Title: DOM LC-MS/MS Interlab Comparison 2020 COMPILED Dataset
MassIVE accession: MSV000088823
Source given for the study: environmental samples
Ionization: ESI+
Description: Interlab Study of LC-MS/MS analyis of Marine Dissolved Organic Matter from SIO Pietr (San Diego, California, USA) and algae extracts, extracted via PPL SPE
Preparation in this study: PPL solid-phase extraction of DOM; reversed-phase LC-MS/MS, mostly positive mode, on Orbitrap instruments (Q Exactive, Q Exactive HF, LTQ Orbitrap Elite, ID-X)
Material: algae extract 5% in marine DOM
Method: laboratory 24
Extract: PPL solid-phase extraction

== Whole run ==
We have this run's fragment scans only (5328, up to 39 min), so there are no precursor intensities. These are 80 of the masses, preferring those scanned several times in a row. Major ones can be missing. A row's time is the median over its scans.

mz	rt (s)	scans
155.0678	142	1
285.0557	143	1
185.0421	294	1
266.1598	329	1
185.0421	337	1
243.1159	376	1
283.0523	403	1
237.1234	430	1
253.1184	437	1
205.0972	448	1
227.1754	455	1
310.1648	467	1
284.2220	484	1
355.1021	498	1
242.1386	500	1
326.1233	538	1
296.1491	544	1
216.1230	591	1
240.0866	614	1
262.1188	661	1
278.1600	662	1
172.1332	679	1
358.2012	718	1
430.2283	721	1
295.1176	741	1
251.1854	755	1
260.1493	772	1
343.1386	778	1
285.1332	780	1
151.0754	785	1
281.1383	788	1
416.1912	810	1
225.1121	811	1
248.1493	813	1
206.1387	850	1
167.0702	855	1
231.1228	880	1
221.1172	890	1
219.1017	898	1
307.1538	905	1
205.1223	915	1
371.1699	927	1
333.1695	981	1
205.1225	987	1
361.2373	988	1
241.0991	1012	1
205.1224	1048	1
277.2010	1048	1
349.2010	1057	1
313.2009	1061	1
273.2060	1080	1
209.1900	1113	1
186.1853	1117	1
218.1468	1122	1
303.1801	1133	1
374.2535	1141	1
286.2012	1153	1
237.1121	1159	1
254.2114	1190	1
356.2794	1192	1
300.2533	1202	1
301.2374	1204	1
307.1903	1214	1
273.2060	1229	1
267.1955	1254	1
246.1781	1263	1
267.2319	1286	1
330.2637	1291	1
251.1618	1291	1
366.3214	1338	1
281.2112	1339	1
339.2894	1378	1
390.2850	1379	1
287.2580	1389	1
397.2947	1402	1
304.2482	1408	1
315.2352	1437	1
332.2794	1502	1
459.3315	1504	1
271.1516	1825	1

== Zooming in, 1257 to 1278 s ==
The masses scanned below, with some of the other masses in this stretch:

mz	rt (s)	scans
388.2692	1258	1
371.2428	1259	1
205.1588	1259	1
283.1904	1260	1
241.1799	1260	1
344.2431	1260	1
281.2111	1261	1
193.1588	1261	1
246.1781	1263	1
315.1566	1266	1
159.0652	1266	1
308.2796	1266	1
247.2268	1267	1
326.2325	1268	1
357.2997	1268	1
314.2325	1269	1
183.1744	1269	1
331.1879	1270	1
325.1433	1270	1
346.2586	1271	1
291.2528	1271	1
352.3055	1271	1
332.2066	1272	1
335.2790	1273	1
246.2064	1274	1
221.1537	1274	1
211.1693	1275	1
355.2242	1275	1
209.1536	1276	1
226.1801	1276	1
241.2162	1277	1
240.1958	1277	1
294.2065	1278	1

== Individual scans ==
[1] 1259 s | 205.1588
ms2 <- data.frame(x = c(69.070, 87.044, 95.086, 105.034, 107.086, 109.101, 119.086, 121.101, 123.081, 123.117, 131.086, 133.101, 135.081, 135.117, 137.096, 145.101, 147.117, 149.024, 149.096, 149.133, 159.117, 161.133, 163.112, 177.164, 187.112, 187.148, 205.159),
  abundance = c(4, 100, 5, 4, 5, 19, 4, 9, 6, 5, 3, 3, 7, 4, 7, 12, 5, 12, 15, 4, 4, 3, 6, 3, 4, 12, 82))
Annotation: The ion is C14H21O+. A better scan would help confirm this.

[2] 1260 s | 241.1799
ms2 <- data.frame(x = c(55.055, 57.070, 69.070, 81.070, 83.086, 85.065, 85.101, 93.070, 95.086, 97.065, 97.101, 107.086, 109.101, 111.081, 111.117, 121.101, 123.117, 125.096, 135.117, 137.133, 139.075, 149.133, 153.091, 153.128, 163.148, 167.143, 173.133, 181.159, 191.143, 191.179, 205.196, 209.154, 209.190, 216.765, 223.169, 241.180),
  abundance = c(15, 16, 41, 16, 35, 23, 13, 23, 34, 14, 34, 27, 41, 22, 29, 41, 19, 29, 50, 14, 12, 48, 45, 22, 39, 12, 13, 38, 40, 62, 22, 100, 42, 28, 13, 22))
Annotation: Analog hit: FA 14:1 | [M+H]+ | delta +13.9793 | +O -H2. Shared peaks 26, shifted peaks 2. So [M+H]+ of C14H24O3. Treat the relationship as a lead only.
Peak formulas, by exact mass: m/z 55.055 C4H7+; m/z 57.070 C4H9+; m/z 69.070 C5H9+; m/z 81.070 C6H9+; m/z 83.086 C6H11+; m/z 85.065 C5H9O+; m/z 85.101 C6H13+; m/z 93.070 C7H9+; m/z 95.086 C7H11+; m/z 97.065 C6H9O+; m/z 97.101 C7H13+; m/z 107.086 C8H11+; m/z 109.101 C8H13+; m/z 111.081 C7H11O+; m/z 111.117 C8H15+; m/z 121.101 C9H13+; m/z 123.117 C9H15+; m/z 125.096 C8H13O+; m/z 135.117 C10H15+; m/z 137.133 C10H17+; m/z 139.075 C8H11O2+; m/z 149.133 C11H17+ loss of C3H8O3; m/z 153.091 C9H13O2+ loss of C5H12O; m/z 153.128 C10H17O+ loss of C4H8O2; m/z 173.133 C13H17+; m/z 223.169 C14H23O2+ loss of H2O; m/z 241.180 precursor

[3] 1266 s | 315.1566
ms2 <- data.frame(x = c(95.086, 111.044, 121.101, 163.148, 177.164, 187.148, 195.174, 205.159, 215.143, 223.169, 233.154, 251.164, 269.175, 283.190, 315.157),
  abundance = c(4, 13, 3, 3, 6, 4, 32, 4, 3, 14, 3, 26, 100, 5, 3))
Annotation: Likely formula C17H24O4 ([M+Na]+, ion C17H24NaO4+). Much of the strong signal is not assigned to this ion.

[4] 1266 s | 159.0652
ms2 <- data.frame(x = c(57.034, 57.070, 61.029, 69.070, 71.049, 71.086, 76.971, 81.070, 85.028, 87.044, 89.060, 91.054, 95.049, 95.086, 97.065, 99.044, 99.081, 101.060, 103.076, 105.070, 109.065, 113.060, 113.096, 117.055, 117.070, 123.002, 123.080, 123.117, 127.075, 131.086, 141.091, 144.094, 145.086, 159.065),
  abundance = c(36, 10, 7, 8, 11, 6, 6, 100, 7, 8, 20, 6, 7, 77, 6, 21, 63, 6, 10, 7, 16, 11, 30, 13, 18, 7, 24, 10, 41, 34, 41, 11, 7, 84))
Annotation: Likely formula C7H10O4 ([M+H]+, ion C7H11O4+).

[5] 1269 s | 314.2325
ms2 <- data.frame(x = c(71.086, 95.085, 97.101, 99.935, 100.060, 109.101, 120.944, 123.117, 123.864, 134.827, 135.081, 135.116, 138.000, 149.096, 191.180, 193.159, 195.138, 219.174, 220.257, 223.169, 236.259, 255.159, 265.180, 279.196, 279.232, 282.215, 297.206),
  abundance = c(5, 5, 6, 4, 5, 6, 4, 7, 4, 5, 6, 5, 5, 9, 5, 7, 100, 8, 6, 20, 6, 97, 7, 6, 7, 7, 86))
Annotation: The ion is C17H32NO4+. Estimated probability 0.99.
Peak formulas, by exact mass: m/z 71.086 C5H11+; m/z 95.085 C7H11+; m/z 97.101 C7H13+; m/z 109.101 C8H13+; m/z 123.117 C9H15+; m/z 135.081 C9H11O+; m/z 135.116 C10H15+; m/z 149.096 C10H13O+; m/z 191.180 C14H23+; m/z 193.159 C13H21O+; m/z 195.138 C12H19O2+; m/z 219.174 C15H23O+; m/z 223.169 C14H23O2+ loss of C3H9NO2; m/z 255.159 C14H23O4+ loss of C3H9N; m/z 265.180 C16H25O3+; m/z 279.196 C17H27O3+ loss of H2O + NH3; m/z 297.206 C17H29O4+ loss of NH3

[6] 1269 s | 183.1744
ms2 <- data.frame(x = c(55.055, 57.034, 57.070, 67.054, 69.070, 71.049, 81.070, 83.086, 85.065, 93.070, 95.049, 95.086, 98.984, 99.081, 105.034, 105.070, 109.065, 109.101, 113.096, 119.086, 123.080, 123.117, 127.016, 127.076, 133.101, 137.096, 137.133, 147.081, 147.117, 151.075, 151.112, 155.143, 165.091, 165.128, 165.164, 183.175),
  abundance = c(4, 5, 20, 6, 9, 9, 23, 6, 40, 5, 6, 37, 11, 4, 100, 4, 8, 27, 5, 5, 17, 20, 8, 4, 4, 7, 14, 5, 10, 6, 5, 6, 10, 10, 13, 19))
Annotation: Likely formula C12H22O ([M+H]+, ion C12H23O+). Estimated probability 1.00.
Peak formulas, by exact mass: m/z 55.055 C4H7+; m/z 57.034 C3H5O+; m/z 57.070 C4H9+; m/z 67.054 C5H7+; m/z 69.070 C5H9+; m/z 71.049 C4H7O+; m/z 81.070 C6H9+; m/z 83.086 C6H11+; m/z 85.065 C5H9O+ loss of C7H14; m/z 93.070 C7H9+; m/z 95.086 C7H11+ loss of C5H12O; m/z 99.081 C6H11O+ loss of C6H12; m/z 109.101 C8H13+ loss of C4H10O; m/z 113.096 C7H13O+ loss of C5H10; m/z 123.117 C9H15+ loss of C3H8O; m/z 137.133 C10H17+ loss of C2H6O; m/z 155.143 C10H19O+ loss of C2H4; m/z 165.164 C12H21+ loss of H2O; m/z 183.175 precursor

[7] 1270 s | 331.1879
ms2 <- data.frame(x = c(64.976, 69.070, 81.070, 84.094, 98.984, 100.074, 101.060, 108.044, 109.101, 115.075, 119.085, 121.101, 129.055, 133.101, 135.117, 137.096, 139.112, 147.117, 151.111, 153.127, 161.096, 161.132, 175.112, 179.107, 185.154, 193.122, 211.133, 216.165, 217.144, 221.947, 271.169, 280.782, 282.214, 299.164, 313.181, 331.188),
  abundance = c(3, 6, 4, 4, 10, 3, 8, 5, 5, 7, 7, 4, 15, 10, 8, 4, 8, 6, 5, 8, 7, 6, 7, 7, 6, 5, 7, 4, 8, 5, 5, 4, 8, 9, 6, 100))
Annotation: Likely formula C18H28O4 ([M+Na]+, ion C18H28NaO4+). Another ion of the same compound would help confirm this. Estimated probability 0.76.
Peak formulas, by exact mass: m/z 69.070 C5H9+; m/z 81.070 C6H9+; m/z 101.060 C5H9O2+; m/z 109.101 C8H13+; m/z 115.075 C6H11O2+; m/z 119.085 C9H11+; m/z 121.101 C9H13+; m/z 129.055 C6H9O3+; m/z 133.101 C10H13+; m/z 135.117 C10H15+; m/z 137.096 C9H13O+; m/z 139.112 C9H15O+; m/z 147.117 C11H15+; m/z 151.111 C10H15O+; m/z 153.127 C10H17O+; m/z 161.096 C11H13O+; m/z 161.132 C12H17+; m/z 175.112 C12H15O+; m/z 179.107 C11H15O2+; m/z 185.154 C11H21O2+; m/z 193.122 C12H17O2+; m/z 211.133 C12H19O3+; m/z 217.144 C11H21O4+; m/z 271.169 C18H23O2+; m/z 331.188 precursor

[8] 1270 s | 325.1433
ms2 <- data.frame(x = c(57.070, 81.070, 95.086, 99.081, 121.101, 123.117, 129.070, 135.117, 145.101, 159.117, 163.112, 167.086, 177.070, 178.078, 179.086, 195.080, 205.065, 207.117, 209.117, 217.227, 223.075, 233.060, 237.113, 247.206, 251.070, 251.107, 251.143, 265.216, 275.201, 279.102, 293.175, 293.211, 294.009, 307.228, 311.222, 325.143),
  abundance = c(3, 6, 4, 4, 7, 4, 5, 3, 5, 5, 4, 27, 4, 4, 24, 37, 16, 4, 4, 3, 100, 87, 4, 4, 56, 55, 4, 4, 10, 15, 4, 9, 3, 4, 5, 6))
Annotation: Likely formula C20H20O4 ([M+H]+, ion C20H21O4+). Estimated probability 0.94.
Structure candidates for C20H20O4 [M+H]+, most likely first: diethyl (E)-2,3-diphenylbut-2-enedioate, CCOC(=O)C(=C(C(=O)OCC)c1ccccc1)c1ccccc1 (0.34); other (0.66)
Peak formulas, by exact mass: m/z 81.070 C6H9+; m/z 121.101 C9H13+; m/z 123.117 C9H15+; m/z 129.070 C10H9+; m/z 145.101 C11H13+; m/z 159.117 C12H15+; m/z 163.112 C11H15O+; m/z 167.086 C13H11+; m/z 177.070 C14H9+; m/z 179.086 C14H11+; m/z 195.080 C14H11O+; m/z 205.065 C15H9O+; m/z 209.117 C12H17O3+; m/z 223.075 C15H11O2+; m/z 237.113 C13H17O4+ loss of C7H4; m/z 251.070 C16H11O3+ loss of C4H10O; m/z 251.107 C17H15O2+ loss of C3H6O2; m/z 251.143 C18H19O+ loss of C2H2O3; m/z 279.102 C18H15O3+ loss of C2H6O; m/z 325.143 precursor

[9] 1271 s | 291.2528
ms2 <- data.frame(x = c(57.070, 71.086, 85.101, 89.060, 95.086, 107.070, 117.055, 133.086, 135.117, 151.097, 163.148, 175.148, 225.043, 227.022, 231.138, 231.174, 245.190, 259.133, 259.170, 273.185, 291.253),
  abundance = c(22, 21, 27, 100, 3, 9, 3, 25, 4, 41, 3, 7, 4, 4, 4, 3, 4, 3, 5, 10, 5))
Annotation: Likely formula C16H34O4 ([M+H]+, ion C16H35O4+). Estimated probability 0.93. Likely class: Organooxygen compounds.
Peak formulas, by exact mass: m/z 57.070 C4H9+; m/z 71.086 C5H11+; m/z 85.101 C6H13+; m/z 107.070 C4H11O3+; m/z 151.097 C6H15O4+; m/z 175.148 C13H19+; m/z 291.253 precursor

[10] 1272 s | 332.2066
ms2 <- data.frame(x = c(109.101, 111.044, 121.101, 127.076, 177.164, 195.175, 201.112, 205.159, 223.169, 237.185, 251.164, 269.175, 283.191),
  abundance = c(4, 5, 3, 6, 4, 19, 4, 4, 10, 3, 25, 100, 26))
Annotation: Likely formula C16H26O6 ([M+NH4]+, ion C16H30NO6+). Estimated probability 0.78.
Peak formulas, by exact mass: m/z 111.044 C6H7O2+; m/z 127.076 C7H11O2+; m/z 195.175 C13H23O+; m/z 223.169 C14H23O2+; m/z 251.164 C15H23O3+; m/z 269.175 C15H25O4+ loss of CH5NO2

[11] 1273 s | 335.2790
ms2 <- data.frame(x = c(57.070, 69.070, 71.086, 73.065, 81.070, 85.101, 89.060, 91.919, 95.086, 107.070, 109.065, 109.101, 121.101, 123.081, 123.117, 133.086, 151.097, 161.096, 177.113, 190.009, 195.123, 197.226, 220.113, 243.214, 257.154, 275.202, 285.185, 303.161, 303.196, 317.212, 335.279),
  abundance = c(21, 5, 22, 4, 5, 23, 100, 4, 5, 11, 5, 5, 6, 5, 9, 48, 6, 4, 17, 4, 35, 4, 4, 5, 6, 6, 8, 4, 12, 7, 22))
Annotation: [M+H]+ of C18H38O5; a weak lead is 2-[2-[2-(2-decoxyethoxy)ethoxy]ethoxy]ethanol, CCCCCCCCCCOCCOCCOCCOCCO or something close to it. Estimated probability 0.66. Likely class: Organooxygen compounds.
Peak formulas, by exact mass: m/z 57.070 C4H9+; m/z 69.070 C5H9+; m/z 71.086 C5H11+; m/z 81.070 C6H9+; m/z 85.101 C6H13+; m/z 95.086 C7H11+; m/z 107.070 C4H11O3+; m/z 109.065 C7H9O+; m/z 109.101 C8H13+; m/z 121.101 C9H13+; m/z 123.081 C8H11O+; m/z 123.117 C9H15+; m/z 151.097 C6H15O4+; m/z 195.123 C8H19O5+; m/z 197.226 C14H29+; m/z 335.279 precursor

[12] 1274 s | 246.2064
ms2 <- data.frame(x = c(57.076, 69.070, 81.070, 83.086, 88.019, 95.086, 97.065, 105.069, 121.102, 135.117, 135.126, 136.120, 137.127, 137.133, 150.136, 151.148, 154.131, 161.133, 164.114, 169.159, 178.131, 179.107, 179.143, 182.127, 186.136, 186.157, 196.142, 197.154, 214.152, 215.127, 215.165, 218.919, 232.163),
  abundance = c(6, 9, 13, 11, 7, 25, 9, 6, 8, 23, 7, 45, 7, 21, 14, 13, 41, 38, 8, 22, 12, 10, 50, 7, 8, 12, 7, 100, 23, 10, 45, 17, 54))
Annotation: Likely formula C13H24O3 ([M+NH4]+, ion C13H28NO3+). Estimated probability 0.97.
Peak formulas, by exact mass: m/z 69.070 C5H9+; m/z 81.070 C6H9+; m/z 83.086 C6H11+; m/z 95.086 C7H11+; m/z 97.065 C6H9O+; m/z 105.069 C8H9+; m/z 121.102 C9H13+; m/z 135.117 C10H15+; m/z 137.133 C10H17+; m/z 151.148 C11H19+; m/z 161.133 C12H17+; m/z 169.159 C11H21O+ loss of C2H7NO2; m/z 179.143 C12H19O+; m/z 197.154 C12H21O2+; m/z 215.165 C12H23O3+ loss of CH5N

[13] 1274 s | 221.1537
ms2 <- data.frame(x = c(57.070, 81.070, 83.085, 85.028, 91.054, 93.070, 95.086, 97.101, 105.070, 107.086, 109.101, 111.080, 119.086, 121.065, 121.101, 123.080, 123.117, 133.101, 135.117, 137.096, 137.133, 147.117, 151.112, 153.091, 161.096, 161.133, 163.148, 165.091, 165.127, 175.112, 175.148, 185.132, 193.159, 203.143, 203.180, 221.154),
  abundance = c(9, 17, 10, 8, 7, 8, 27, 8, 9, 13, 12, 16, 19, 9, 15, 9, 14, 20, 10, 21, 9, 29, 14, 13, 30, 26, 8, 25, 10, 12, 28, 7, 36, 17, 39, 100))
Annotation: The ion is C14H21O2+. Estimated probability 1.00.
Peak formulas, by exact mass: m/z 57.070 C4H9+; m/z 81.070 C6H9+; m/z 83.085 C6H11+; m/z 85.028 C4H5O2+; m/z 91.054 C7H7+; m/z 93.070 C7H9+; m/z 95.086 C7H11+; m/z 97.101 C7H13+; m/z 105.070 C8H9+; m/z 107.086 C8H11+; m/z 109.101 C8H13+; m/z 111.080 C7H11O+; m/z 119.086 C9H11+; m/z 121.065 C8H9O+; m/z 121.101 C9H13+; m/z 123.080 C8H11O+ loss of C6H10O; m/z 123.117 C9H15+ loss of C5H6O2; m/z 133.101 C10H13+ loss of C4H8O2; m/z 135.117 C10H15+ loss of C4H6O2; m/z 137.096 C9H13O+ loss of C5H8O; m/z 137.133 C10H17+ loss of C4H4O2; m/z 147.117 C11H15+ loss of C3H6O2; m/z 151.112 C10H15O+ loss of C4H6O; m/z 153.091 C9H13O2+ loss of C5H8; m/z 161.096 C11H13O+ loss of C3H8O; m/z 161.133 C12H17+ loss of C2H4O2; m/z 163.148 C12H19+ loss of C2H2O2; m/z 165.091 C10H13O2+ loss of C4H8; m/z 165.127 C11H17O+ loss of C3H4O; m/z 175.112 C12H15O+ loss of C2H6O; m/z 175.148 C13H19+ loss of CH2O2; m/z 185.132 C14H17+ loss of 2 H2O; m/z 193.159 C13H21O+ loss of CO; m/z 203.143 C14H19O+ loss of H2O; m/z 221.154 precursor

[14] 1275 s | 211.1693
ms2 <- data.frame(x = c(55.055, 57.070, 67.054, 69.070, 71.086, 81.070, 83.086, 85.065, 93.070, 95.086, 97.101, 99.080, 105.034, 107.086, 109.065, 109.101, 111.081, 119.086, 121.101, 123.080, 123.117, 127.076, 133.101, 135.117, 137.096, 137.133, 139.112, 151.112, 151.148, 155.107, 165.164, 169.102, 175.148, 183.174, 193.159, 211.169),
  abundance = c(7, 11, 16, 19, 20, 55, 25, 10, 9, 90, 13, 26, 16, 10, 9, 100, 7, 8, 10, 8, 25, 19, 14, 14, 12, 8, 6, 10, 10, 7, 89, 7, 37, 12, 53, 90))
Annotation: The ion is C13H23O2+. Estimated probability 1.00.
Peak formulas, by exact mass: m/z 55.055 C4H7+; m/z 57.070 C4H9+; m/z 67.054 C5H7+; m/z 69.070 C5H9+; m/z 71.086 C5H11+; m/z 81.070 C6H9+; m/z 83.086 C6H11+; m/z 85.065 C5H9O+; m/z 93.070 C7H9+; m/z 95.086 C7H11+; m/z 97.101 C7H13+; m/z 99.080 C6H11O+; m/z 107.086 C8H11+; m/z 109.065 C7H9O+; m/z 109.101 C8H13+; m/z 111.081 C7H11O+; m/z 121.101 C9H13+ loss of C4H10O2; m/z 123.080 C8H11O+ loss of C5H12O; m/z 123.117 C9H15+ loss of C4H8O2; m/z 127.076 C7H11O2+ loss of C6H12; m/z 133.101 C10H13+; m/z 135.117 C10H15+ loss of C3H8O2; m/z 137.096 C9H13O+ loss of C4H10O; m/z 137.133 C10H17+ loss of C3H6O2; m/z 139.112 C9H15O+ loss of C4H8O; m/z 151.112 C10H15O+ loss of C3H8O; m/z 151.148 C11H19+ loss of C2H4O2; m/z 155.107 C9H15O2+ loss of C4H8; m/z 165.164 C12H21+ loss of CH2O2; m/z 175.148 C13H19+ loss of 2 H2O; m/z 183.174 C12H23O+ loss of CO; m/z 193.159 C13H21O+ loss of H2O; m/z 211.169 precursor

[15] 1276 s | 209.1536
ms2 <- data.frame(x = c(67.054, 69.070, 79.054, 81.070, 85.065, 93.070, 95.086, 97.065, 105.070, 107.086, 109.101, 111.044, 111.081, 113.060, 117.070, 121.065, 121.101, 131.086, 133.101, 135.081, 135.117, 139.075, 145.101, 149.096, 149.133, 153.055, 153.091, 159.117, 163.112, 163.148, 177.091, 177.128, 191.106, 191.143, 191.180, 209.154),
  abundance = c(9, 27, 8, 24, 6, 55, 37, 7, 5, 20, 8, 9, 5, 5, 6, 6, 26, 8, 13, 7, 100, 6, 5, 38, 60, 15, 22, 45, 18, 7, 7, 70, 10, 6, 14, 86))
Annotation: The ion is C13H21O2+. May be an in-source fragment. Estimated probability 1.00.
Peak formulas, by exact mass: m/z 67.054 C5H7+; m/z 69.070 C5H9+; m/z 79.054 C6H7+; m/z 81.070 C6H9+; m/z 85.065 C5H9O+; m/z 93.070 C7H9+; m/z 95.086 C7H11+; m/z 97.065 C6H9O+; m/z 105.070 C8H9+; m/z 107.086 C8H11+; m/z 109.101 C8H13+; m/z 111.044 C6H7O2+ loss of C7H14; m/z 111.081 C7H11O+ loss of C6H10O; m/z 113.060 C6H9O2+ loss of C7H12; m/z 121.065 C8H9O+ loss of C5H12O; m/z 121.101 C9H13+ loss of C4H8O2; m/z 131.086 C10H11+; m/z 133.101 C10H13+ loss of C3H8O2; m/z 135.081 C9H11O+ loss of C4H10O; m/z 135.117 C10H15+ loss of C3H6O2; m/z 139.075 C8H11O2+ loss of C5H10; m/z 145.101 C11H13+; m/z 149.096 C10H13O+ loss of C3H8O; m/z 149.133 C11H17+ loss of C2H4O2; m/z 153.091 C9H13O2+ loss of C4H8; m/z 159.117 C12H15+; m/z 163.112 C11H15O+ loss of C2H6O; m/z 163.148 C12H19+ loss of CH2O2; m/z 177.128 C12H17O+ loss of CH4O; m/z 191.143 C13H19O+ loss of H2O; m/z 209.154 precursor

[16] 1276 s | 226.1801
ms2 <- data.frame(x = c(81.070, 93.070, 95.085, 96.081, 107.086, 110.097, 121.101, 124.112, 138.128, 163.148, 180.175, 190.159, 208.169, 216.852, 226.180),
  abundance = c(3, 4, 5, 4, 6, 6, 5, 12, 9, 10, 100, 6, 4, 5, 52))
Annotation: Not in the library, but it fragments like 1-Amino-4-ethylcyclohexanecarboxylic acid (CCC1CCC(N)(C(=O)O)CC1) offset by +54.0470 = +C4H6. 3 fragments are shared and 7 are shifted. So [M+H]+ of C13H23NO2. The scaffold is a hypothesis.
Peak formulas, by exact mass: m/z 81.070 C6H9+; m/z 95.085 C7H11+; m/z 96.081 C6H10N+; m/z 107.086 C8H11+; m/z 110.097 C7H12N+; m/z 121.101 C9H13+; m/z 138.128 C9H16N+ loss of C4H8O2; m/z 163.148 C12H19+ loss of CH5NO2; m/z 180.175 C12H22N+ loss of CH2O2; m/z 226.180 precursor

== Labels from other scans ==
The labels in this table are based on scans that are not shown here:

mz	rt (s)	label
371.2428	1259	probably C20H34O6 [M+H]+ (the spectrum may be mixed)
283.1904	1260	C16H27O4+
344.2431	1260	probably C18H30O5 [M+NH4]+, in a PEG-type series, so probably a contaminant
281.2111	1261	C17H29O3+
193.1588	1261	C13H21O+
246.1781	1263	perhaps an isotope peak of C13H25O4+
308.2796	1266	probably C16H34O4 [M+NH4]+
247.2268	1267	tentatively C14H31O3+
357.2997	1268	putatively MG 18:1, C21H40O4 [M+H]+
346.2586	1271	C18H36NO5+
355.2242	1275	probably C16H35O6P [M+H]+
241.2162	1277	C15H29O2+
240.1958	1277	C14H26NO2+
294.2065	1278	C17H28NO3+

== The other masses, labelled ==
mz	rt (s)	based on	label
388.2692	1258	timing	probably [M+NH4]+ of the molecule that gives 371.2428 (C20H34O6)
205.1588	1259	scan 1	probably C14H21O+
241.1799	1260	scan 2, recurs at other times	probably C14H24O3 [M+H]+ (perhaps background, or a peak's tail)
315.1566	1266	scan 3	probably C17H24O4 [M+Na]+ (the spectrum may be mixed)
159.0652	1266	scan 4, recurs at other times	probably C7H10O4 [M+H]+ (perhaps background, or a peak's tail)
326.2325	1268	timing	probably [M+NH4]+ of the molecule that gives 331.1879 (C18H28O4)
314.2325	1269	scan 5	C17H32NO4+
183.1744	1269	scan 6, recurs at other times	probably C12H22O [M+H]+ (perhaps background, or a peak's tail)
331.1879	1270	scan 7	probably C18H28O4 [M+Na]+
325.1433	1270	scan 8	probably C20H20O4 [M+H]+
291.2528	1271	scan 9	probably C16H34O4 [M+H]+
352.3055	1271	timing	probably [M+NH4]+ of the molecule that gives 335.2790 (C18H38O5), usually a lab contaminant
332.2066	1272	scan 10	probably C16H26O6 [M+NH4]+
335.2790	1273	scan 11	tentatively 2-[2-[2-(2-decoxyethoxy)ethoxy]ethoxy]ethanol or an isomer, C18H38O5 [M+H]+, usually a lab contaminant
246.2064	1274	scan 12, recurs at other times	probably C13H24O3 [M+NH4]+ (perhaps background, or a peak's tail)
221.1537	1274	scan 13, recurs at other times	C14H21O2+ (perhaps background, or a peak's tail)
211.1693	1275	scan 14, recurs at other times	C13H23O2+ (perhaps background, or a peak's tail)
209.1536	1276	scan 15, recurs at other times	C13H21O2+ (perhaps background, or a peak's tail)
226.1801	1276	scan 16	probably C13H23NO2 [M+H]+

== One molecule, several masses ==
- At 1259 s, 2 masses probably come from one molecule, C20H34O6: 371.2428 [M+H]+ and 388.2692 [M+NH4]+.
- At 1270 s, 2 masses probably come from one molecule, C18H28O4: 331.1879 [M+Na]+ and 326.2325 [M+NH4]+.
- At 1273 s, 2 masses probably come from one molecule, tentatively 2-[2-[2-(2-decoxyethoxy)ethoxy]ethoxy]ethanol or an isomer (C18H38O5), usually a lab contaminant: 335.2790 [M+H]+ and 352.3055 [M+NH4]+.